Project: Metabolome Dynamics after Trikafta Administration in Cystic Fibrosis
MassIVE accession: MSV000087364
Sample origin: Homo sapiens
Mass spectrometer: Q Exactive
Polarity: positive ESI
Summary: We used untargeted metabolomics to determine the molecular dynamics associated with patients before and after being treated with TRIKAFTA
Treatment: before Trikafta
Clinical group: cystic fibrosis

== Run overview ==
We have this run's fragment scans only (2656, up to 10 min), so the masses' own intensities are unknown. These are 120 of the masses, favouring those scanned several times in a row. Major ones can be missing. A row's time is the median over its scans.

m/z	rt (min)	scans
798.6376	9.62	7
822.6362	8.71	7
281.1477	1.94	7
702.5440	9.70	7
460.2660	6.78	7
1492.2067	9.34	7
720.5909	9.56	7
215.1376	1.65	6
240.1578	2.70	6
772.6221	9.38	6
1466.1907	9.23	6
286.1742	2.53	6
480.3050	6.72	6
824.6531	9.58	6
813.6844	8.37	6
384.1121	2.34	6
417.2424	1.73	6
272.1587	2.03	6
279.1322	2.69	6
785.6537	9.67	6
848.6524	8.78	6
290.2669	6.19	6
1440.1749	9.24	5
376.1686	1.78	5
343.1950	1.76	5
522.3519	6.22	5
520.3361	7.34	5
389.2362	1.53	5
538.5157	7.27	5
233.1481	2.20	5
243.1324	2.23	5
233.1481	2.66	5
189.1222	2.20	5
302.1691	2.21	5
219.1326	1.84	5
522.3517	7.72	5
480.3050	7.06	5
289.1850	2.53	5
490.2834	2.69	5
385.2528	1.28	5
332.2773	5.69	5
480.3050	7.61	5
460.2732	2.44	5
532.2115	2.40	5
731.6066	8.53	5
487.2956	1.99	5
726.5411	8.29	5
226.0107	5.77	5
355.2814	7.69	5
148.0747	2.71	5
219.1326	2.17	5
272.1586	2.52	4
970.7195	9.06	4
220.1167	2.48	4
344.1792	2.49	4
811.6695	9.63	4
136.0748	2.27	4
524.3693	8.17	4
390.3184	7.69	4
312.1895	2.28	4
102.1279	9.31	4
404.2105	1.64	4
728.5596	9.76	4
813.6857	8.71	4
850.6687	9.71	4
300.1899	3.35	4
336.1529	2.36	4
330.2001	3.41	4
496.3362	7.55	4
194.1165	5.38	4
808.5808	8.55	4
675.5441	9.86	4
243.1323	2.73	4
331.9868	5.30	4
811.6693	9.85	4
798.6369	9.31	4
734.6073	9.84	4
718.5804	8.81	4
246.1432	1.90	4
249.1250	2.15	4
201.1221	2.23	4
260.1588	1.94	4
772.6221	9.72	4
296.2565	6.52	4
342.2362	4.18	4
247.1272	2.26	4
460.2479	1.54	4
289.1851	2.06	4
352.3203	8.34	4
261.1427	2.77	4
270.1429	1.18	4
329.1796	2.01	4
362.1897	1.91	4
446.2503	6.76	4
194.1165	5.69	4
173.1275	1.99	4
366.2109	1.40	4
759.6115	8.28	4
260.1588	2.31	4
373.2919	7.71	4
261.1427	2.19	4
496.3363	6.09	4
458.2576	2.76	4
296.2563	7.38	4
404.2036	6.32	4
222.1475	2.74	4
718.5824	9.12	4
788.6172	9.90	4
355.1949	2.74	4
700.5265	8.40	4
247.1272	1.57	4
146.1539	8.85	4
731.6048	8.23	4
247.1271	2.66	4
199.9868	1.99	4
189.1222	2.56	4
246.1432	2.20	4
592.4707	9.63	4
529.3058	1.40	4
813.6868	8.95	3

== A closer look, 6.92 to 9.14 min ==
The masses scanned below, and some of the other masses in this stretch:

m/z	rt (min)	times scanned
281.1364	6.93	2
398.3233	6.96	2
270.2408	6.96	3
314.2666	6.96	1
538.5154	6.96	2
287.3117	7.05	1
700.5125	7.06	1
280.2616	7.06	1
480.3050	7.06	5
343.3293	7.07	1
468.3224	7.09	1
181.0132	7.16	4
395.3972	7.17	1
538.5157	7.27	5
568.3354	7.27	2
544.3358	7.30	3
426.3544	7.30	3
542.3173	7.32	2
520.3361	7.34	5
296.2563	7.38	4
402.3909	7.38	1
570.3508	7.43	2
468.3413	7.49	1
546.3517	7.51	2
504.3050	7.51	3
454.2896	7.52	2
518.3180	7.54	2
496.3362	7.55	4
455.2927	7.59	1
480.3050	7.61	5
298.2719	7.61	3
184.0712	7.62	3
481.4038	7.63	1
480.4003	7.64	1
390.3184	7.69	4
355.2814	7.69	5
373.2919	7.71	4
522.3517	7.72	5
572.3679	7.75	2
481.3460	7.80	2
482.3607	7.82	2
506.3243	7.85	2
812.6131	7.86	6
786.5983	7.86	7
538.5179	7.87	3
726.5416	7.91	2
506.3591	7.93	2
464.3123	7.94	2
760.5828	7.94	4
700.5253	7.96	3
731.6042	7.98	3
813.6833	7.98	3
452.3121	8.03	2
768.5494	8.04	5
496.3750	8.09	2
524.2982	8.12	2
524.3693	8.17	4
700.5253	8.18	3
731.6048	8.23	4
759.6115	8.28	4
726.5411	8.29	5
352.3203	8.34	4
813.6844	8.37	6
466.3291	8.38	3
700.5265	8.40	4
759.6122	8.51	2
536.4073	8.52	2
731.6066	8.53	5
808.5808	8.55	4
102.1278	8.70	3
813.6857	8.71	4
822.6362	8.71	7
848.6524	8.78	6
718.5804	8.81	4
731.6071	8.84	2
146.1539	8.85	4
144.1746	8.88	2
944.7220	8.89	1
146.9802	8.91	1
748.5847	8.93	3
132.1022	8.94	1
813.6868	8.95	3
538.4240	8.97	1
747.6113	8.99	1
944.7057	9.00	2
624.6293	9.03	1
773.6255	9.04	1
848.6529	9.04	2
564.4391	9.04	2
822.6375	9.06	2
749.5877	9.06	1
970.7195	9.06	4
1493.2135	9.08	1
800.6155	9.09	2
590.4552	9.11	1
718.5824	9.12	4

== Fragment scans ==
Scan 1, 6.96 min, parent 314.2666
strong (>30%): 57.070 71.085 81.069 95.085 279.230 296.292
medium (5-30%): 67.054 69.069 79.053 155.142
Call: Precursor loses H2O + NH3 to 279.230. Fragments: 279.230 C18H31O2+, 81.069 C6H9+, 71.085 C5H11+. The ion is C18H36NO3+. Estimated probability 0.98.

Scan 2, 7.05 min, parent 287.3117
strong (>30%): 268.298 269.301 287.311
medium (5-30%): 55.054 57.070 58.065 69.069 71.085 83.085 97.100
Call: Precursor loses H2O to 269.301. By mass alone: 83.085 C6H11+, 71.085 C5H11+, 69.069 C5H9+, 57.070 C4H9+, 55.054 C4H7+. No formula scored well. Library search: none.

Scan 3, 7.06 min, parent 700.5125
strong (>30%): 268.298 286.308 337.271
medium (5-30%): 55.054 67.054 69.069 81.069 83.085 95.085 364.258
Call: By mass alone: 83.085 C6H11+, 81.069 C6H9+, 69.069 C5H9+, 67.054 C5H7+, 55.054 C4H7+. Ranked ion formulas (unconfirmed): C42H70NO7+, score 0.28. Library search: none.

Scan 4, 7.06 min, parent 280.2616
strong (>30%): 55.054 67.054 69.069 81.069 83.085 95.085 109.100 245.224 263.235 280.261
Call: Precursor loses NH3 to 263.235, H2O + NH3 to 245.224. Peaks explained: 95.085 C7H11+, 81.069 C6H9+. Tentatively the lipid FA 18:2 amide (C18H33NO, [M+H]+). Estimated probability 0.66.

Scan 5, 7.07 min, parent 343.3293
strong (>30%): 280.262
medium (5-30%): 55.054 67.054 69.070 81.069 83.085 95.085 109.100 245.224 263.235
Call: By mass alone: 95.085 C7H11+, 81.069 C6H9+, 69.070 C5H9+, 67.054 C5H7+, 55.054 C4H7+. Ranked ion formulas (unconfirmed): C20H43N2O2+, score 0.28. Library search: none.

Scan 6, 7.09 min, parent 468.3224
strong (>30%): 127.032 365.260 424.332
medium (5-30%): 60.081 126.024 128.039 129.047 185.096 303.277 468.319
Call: Precursor loses CO2 to 424.332. By mass alone: 60.081 C3H10N+. Ranked ion formulas (unconfirmed): C25H46N3O3S+, score 0.39. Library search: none.

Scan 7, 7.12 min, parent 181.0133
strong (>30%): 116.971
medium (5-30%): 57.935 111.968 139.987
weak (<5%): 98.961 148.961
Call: Likely inorganic or metal-containing ion. Estimated probability 0.80.

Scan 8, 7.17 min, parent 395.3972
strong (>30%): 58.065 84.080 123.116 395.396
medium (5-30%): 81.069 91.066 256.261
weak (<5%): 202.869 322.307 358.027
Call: Peaks explained: 84.080 C5H10N+, 58.065 C3H8N+. Likely N-(2,2,6,6-tetramethylpiperidin-4-yl)hexadecanamide, CCCCCCCCCCCCCCCC(=O)NC1CC(C)(C)NC(C)(C)C1 or a close isomer (C25H50N2O, [M+H]+). Estimated probability 0.70.

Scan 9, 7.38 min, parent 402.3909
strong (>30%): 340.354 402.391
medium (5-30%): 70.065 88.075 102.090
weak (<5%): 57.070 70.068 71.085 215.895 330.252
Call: Fragment formulas: 340.354 C22H46NO+, 102.090 C5H12NO+, 88.075 C4H10NO+, 71.085 C5H11+, 70.065 C4H8N+, 57.070 C4H9+. [M+H]+ of C24H51NO3; a weak lead is 2-[2-(2-hydroxyethoxy)ethyl-octadecylamino]ethanol, CCCCCCCCCCCCCCCCCCN(CCO)CCOCCO or something close to it. Estimated probability 0.64. Class: Organonitrogen compounds.

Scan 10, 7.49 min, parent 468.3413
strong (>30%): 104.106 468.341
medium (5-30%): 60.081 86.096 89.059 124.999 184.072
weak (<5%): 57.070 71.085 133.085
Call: Fragments: 104.106 C5H14NO+, 86.096 C5H12N+. Likely the lipid LPC O-15:0 (C23H50NO6P, [M+H]+). Estimated probability 0.84.

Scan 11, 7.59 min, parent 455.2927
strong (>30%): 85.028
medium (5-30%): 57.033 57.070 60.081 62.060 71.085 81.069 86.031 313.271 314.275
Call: Precursor loses C2H8NO4P to 314.275. Likely the lipid LPE 16:0 (C21H44NO7P, [M+H]+). What was isolated is the M+1 isotope of that ion. Estimated probability 0.88.

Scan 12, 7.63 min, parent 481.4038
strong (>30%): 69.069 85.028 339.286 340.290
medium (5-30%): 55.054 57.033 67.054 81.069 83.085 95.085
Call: By mass alone: 85.028 C4H5O2+, 83.085 C6H11+, 69.069 C5H9+, 67.054 C5H7+, 55.054 C4H7+. No formula scored well. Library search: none.

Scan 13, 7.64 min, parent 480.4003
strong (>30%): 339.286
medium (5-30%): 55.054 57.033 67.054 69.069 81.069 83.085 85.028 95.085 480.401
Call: Ranked ion formulas (unconfirmed): C29H54NO4+, score 0.75. If C29H54NO4+: peaks explained: 339.286 C21H39O3+, 69.069 C5H9+. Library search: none.

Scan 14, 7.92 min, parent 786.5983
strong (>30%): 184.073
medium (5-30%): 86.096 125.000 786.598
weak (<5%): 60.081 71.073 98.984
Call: Assigned ions: 184.073 C5H15NO4P+, 125.000 C2H6O4P+, 86.096 C5H12N+, 60.081 C3H10N+. Lipid: PC 36:2 (C44H84NO8P, [M+H]+).

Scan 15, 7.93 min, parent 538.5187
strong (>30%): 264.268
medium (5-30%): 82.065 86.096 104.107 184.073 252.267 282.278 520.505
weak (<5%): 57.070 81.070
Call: Fragment formulas: 282.278 C18H36NO+, 264.268 C18H34N+, 252.267 C17H34N+, 82.065 C5H8N+. The fragments point to ceramide: Cer 18:1;O2/16:0, C34H67NO3, [M+H]+. Double-bond positions are not determined.

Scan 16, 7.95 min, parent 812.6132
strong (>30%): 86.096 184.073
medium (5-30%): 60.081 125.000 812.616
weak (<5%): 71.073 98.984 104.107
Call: Assigned product ions: 184.073 C5H15NO4P+, 125.000 C2H6O4P+, 86.096 C5H12N+, 60.081 C3H10N+. Level 3: PC 38:3 | C46H86NO8P | [M+H]+. Sum composition; the individual chains are not resolved.

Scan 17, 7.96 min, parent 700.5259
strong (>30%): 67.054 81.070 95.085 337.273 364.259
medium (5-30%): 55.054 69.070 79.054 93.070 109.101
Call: Fragment formulas: 337.273 C21H37O3+, 67.054 C5H7+. C39H75NO7P+; most likely C39H74NO7P as [M+H]+. No structure assigned. Estimated probability 0.99.

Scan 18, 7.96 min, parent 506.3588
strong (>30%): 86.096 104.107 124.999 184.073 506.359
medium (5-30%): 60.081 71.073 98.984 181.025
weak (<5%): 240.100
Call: Fragments: 184.073 C5H15NO4P+, 124.999 C2H6O4P+, 104.107 C5H14NO+, 86.096 C5H12N+. C26H53NO6P+; most likely C26H52NO6P as [M+H]+. No structure assigned. Estimated probability 0.94. Class: Glycerophospholipids.

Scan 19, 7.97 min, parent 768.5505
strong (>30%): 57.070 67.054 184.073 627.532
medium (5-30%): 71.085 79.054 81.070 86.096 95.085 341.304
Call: Assigned ions: 627.532 C41H71O4+, 71.085 C5H11+, 67.054 C5H7+, 57.070 C4H9+. The ion is C43H79NO8P+. Estimated probability 0.97. Class: Glycerophospholipids.

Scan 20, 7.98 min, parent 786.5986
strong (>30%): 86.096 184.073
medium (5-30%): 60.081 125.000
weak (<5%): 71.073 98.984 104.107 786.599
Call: Assigned ions: 184.073 C5H15NO4P+, 125.000 C2H6O4P+, 86.096 C5H12N+. [M+H]+ of PC 36:2, C44H84NO8P (rule-based lipid annotation).

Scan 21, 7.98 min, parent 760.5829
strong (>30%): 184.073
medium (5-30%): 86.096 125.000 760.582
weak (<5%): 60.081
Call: Assigned product ions: 184.073 C5H15NO4P+, 125.000 C2H6O4P+, 86.096 C5H12N+, 60.081 C3H10N+. phosphatidylcholine; PC 34:1; C42H82NO8P; [M+H]+.

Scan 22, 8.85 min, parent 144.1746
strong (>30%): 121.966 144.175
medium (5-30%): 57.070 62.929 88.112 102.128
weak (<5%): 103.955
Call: Precursor loses C3H6 to 102.128. Fragment formulas: 102.128 C6H16N+, 88.112 C5H14N+, 57.070 C4H9+. Best ion formula, uncertain: C9H22N+. Much of the strong signal is not assigned to this ion.

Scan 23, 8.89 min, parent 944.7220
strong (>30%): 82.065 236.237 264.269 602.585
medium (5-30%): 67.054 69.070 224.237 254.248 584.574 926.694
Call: By mass alone: 82.065 C5H8N+, 69.070 C5H9+, 67.054 C5H7+. No formula scored well. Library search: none.

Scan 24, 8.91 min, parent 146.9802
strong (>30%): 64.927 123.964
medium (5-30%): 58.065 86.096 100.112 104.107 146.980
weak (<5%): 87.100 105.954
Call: Likely inorganic or metal-containing ion. A better scan would help confirm this. Estimated probability 0.56.

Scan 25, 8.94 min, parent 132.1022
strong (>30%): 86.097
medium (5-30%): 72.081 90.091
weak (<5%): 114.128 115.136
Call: Precursor loses C2H2O to 90.091, CH2O2 to 86.097. By mass alone: 90.091 C4H12NO+, 86.097 C5H12N+, 72.081 C4H10N+. Often a marker: 86.097 (leucine or isoleucine immonium); isomers are possible. No formula scored well. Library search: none.

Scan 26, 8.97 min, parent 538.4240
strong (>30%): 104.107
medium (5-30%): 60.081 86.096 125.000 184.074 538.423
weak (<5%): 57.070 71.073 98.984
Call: By mass alone: 104.107 C5H14NO+, 86.096 C5H12N+, 60.081 C3H10N+. Often a marker: 104.107 (choline); isomers are possible. Ranked ion formulas (unconfirmed): C35H56NO3+, score 0.21; C32H60NO3S+, score 0.10. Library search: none.

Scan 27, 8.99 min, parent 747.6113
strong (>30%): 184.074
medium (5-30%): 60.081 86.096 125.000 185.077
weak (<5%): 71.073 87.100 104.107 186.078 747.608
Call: By mass alone: 86.096 C5H12N+, 60.081 C3H10N+. No formula scored well. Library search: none.

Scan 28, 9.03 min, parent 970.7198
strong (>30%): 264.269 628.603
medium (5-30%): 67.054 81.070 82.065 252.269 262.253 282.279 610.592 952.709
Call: Precursor loses H2O to 952.709. By mass alone: 82.065 C5H8N+, 81.070 C6H9+, 67.054 C5H7+. No formula scored well. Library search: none.

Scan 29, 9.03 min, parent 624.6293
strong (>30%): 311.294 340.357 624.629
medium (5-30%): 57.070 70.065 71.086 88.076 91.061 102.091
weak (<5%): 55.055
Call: By mass alone: 102.091 C5H12NO+, 88.076 C4H10NO+, 71.086 C5H11+, 70.065 C4H8N+, 57.070 C4H9+. Often a marker: 70.065 (proline immonium); isomers are possible. No formula scored well. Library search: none.

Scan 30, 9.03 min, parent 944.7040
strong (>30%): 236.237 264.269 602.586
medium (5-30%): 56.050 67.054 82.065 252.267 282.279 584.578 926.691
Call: Precursor loses H2O to 926.691. Assigned product ions: 926.691 C52H96NO12+, 252.267 C17H34N+, 82.065 C5H8N+, 67.054 C5H7+, 56.050 C3H6N+. The ion is C52H98NO13+.

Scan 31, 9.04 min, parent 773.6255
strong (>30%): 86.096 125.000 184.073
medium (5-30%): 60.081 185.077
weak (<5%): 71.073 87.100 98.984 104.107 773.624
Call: By mass alone: 86.096 C5H12N+, 60.081 C3H10N+. No formula scored well. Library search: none.

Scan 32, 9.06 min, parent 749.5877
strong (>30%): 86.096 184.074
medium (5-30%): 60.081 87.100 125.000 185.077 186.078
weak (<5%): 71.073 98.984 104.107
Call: By mass alone: 86.096 C5H12N+, 60.081 C3H10N+. No formula scored well. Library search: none.

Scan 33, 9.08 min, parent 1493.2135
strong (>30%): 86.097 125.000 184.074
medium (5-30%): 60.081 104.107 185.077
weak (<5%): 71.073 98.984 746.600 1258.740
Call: By mass alone: 104.107 C5H14NO+, 86.097 C5H12N+, 60.081 C3H10N+. No formula scored well. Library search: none.

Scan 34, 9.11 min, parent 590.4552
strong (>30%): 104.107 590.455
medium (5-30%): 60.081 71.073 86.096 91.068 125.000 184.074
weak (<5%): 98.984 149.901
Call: By mass alone: 86.096 C5H12N+, 60.081 C3H10N+. No formula scored well. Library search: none.

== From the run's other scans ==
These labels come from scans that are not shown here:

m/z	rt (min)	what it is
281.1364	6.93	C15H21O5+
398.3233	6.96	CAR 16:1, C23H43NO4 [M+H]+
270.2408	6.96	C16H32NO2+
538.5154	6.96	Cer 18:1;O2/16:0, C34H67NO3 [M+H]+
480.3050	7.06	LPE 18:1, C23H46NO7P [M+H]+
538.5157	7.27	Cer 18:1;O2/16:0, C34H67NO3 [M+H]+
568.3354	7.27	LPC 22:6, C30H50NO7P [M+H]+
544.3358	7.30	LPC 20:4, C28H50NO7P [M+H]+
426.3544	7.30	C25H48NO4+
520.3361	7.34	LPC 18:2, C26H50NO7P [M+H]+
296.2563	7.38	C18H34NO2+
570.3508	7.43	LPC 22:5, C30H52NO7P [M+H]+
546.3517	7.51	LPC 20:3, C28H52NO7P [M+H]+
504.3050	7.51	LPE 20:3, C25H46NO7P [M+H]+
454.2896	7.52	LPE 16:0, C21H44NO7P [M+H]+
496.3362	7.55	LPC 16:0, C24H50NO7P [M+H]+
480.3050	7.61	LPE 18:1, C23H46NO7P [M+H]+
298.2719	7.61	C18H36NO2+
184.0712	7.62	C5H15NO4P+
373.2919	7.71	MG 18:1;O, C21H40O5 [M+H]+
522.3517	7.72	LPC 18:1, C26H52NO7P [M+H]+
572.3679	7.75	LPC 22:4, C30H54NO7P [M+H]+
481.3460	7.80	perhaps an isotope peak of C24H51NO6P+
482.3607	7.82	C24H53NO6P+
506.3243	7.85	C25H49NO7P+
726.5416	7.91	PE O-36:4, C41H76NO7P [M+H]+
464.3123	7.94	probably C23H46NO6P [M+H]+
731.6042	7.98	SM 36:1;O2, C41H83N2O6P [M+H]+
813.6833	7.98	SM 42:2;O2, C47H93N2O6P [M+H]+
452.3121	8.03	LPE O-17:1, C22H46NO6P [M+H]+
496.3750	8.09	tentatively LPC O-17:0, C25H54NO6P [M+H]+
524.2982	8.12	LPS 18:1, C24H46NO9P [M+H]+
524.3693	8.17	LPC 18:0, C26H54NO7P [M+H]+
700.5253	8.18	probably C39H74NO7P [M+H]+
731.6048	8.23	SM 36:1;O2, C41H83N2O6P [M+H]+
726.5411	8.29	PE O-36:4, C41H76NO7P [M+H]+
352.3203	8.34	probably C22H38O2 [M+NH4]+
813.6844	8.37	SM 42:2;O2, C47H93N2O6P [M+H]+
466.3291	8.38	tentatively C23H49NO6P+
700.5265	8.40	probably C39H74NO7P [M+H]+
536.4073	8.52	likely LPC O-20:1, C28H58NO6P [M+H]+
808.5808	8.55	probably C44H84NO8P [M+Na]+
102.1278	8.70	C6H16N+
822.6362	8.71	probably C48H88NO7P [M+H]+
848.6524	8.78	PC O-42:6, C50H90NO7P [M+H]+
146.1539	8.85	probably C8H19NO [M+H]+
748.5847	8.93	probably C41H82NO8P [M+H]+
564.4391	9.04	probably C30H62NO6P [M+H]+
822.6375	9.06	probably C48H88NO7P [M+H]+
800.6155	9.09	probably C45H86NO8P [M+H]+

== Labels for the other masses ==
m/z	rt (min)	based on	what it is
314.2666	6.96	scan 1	C18H36NO3+
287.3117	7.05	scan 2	unassigned
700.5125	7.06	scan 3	unassigned
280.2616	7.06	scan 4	tentatively FA 18:2 amide, C18H33NO [M+H]+
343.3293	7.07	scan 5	unassigned
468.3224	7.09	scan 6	unassigned
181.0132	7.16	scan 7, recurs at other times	probably an inorganic or metal-containing ion (perhaps background, or a peak's tail)
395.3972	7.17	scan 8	likely N-(2,2,6,6-tetramethylpiperidin-4-yl)hexadecanamide or an isomer, C25H50N2O [M+H]+, usually a lab contaminant
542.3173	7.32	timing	probably [M+Na]+ of the molecule that gives 520.3361 (LPC 18:2)
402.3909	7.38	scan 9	tentatively 2-[2-(2-hydroxyethoxy)ethyl-octadecylamino]ethanol or an isomer, C24H51NO3 [M+H]+, usually a lab contaminant
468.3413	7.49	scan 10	likely LPC O-15:0, C23H50NO6P [M+H]+
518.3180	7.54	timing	probably [M+Na]+ of the molecule that gives 496.3362 (LPC 16:0)
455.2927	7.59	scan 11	perhaps an isotope peak of C21H45NO7P+
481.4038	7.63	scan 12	unassigned
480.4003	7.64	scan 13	unassigned
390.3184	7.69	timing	probably [M+NH4]+ of the molecule that gives 373.2919 (MG 18:1;O)
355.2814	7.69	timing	probably [M+H-H2O]+ of the molecule that gives 373.2919 (MG 18:1;O)
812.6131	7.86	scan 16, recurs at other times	PC 38:3, C46H86NO8P [M+H]+ (perhaps background, or a peak's tail)
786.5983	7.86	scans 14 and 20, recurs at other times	PC 36:2, C44H84NO8P [M+H]+ (perhaps background, or a peak's tail)
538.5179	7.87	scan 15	Cer 18:1;O2/16:0, C34H67NO3 [M+H]+
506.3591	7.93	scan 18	probably C26H52NO6P [M+H]+
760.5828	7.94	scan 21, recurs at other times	PC 34:1, C42H82NO8P [M+H]+ (perhaps background, or a peak's tail)
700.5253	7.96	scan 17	probably C39H74NO7P [M+H]+
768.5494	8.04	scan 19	C43H79NO8P+
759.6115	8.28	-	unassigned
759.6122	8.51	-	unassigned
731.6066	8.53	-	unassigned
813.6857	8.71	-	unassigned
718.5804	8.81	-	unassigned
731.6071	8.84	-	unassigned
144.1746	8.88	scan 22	tentatively C9H22N+ (the spectrum may be mixed)
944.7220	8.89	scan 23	unassigned
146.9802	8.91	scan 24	probably an inorganic or metal-containing ion
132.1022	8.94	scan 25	unassigned
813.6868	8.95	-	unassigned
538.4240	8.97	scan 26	unassigned
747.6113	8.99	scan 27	unassigned
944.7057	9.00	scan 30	probably C52H98NO13+
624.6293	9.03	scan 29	unassigned
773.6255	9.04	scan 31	unassigned
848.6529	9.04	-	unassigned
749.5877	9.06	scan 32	unassigned
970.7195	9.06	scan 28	unassigned
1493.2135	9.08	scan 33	unassigned
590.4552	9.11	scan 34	unassigned
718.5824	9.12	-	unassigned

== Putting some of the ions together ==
- At 7.34 min, 2 masses probably come from one molecule, LPC 18:2 (C26H50NO7P): 520.3361 [M+H]+ and 542.3173 [M+Na]+.
- At 7.55 min, 2 masses probably come from one molecule, LPC 16:0 (C24H50NO7P): 496.3362 [M+H]+ and 518.3180 [M+Na]+.
- At 7.71 min, 3 masses probably come from one molecule, MG 18:1;O (C21H40O5): 373.2919 [M+H]+, 390.3184 [M+NH4]+ and 355.2814 [M+H-H2O]+.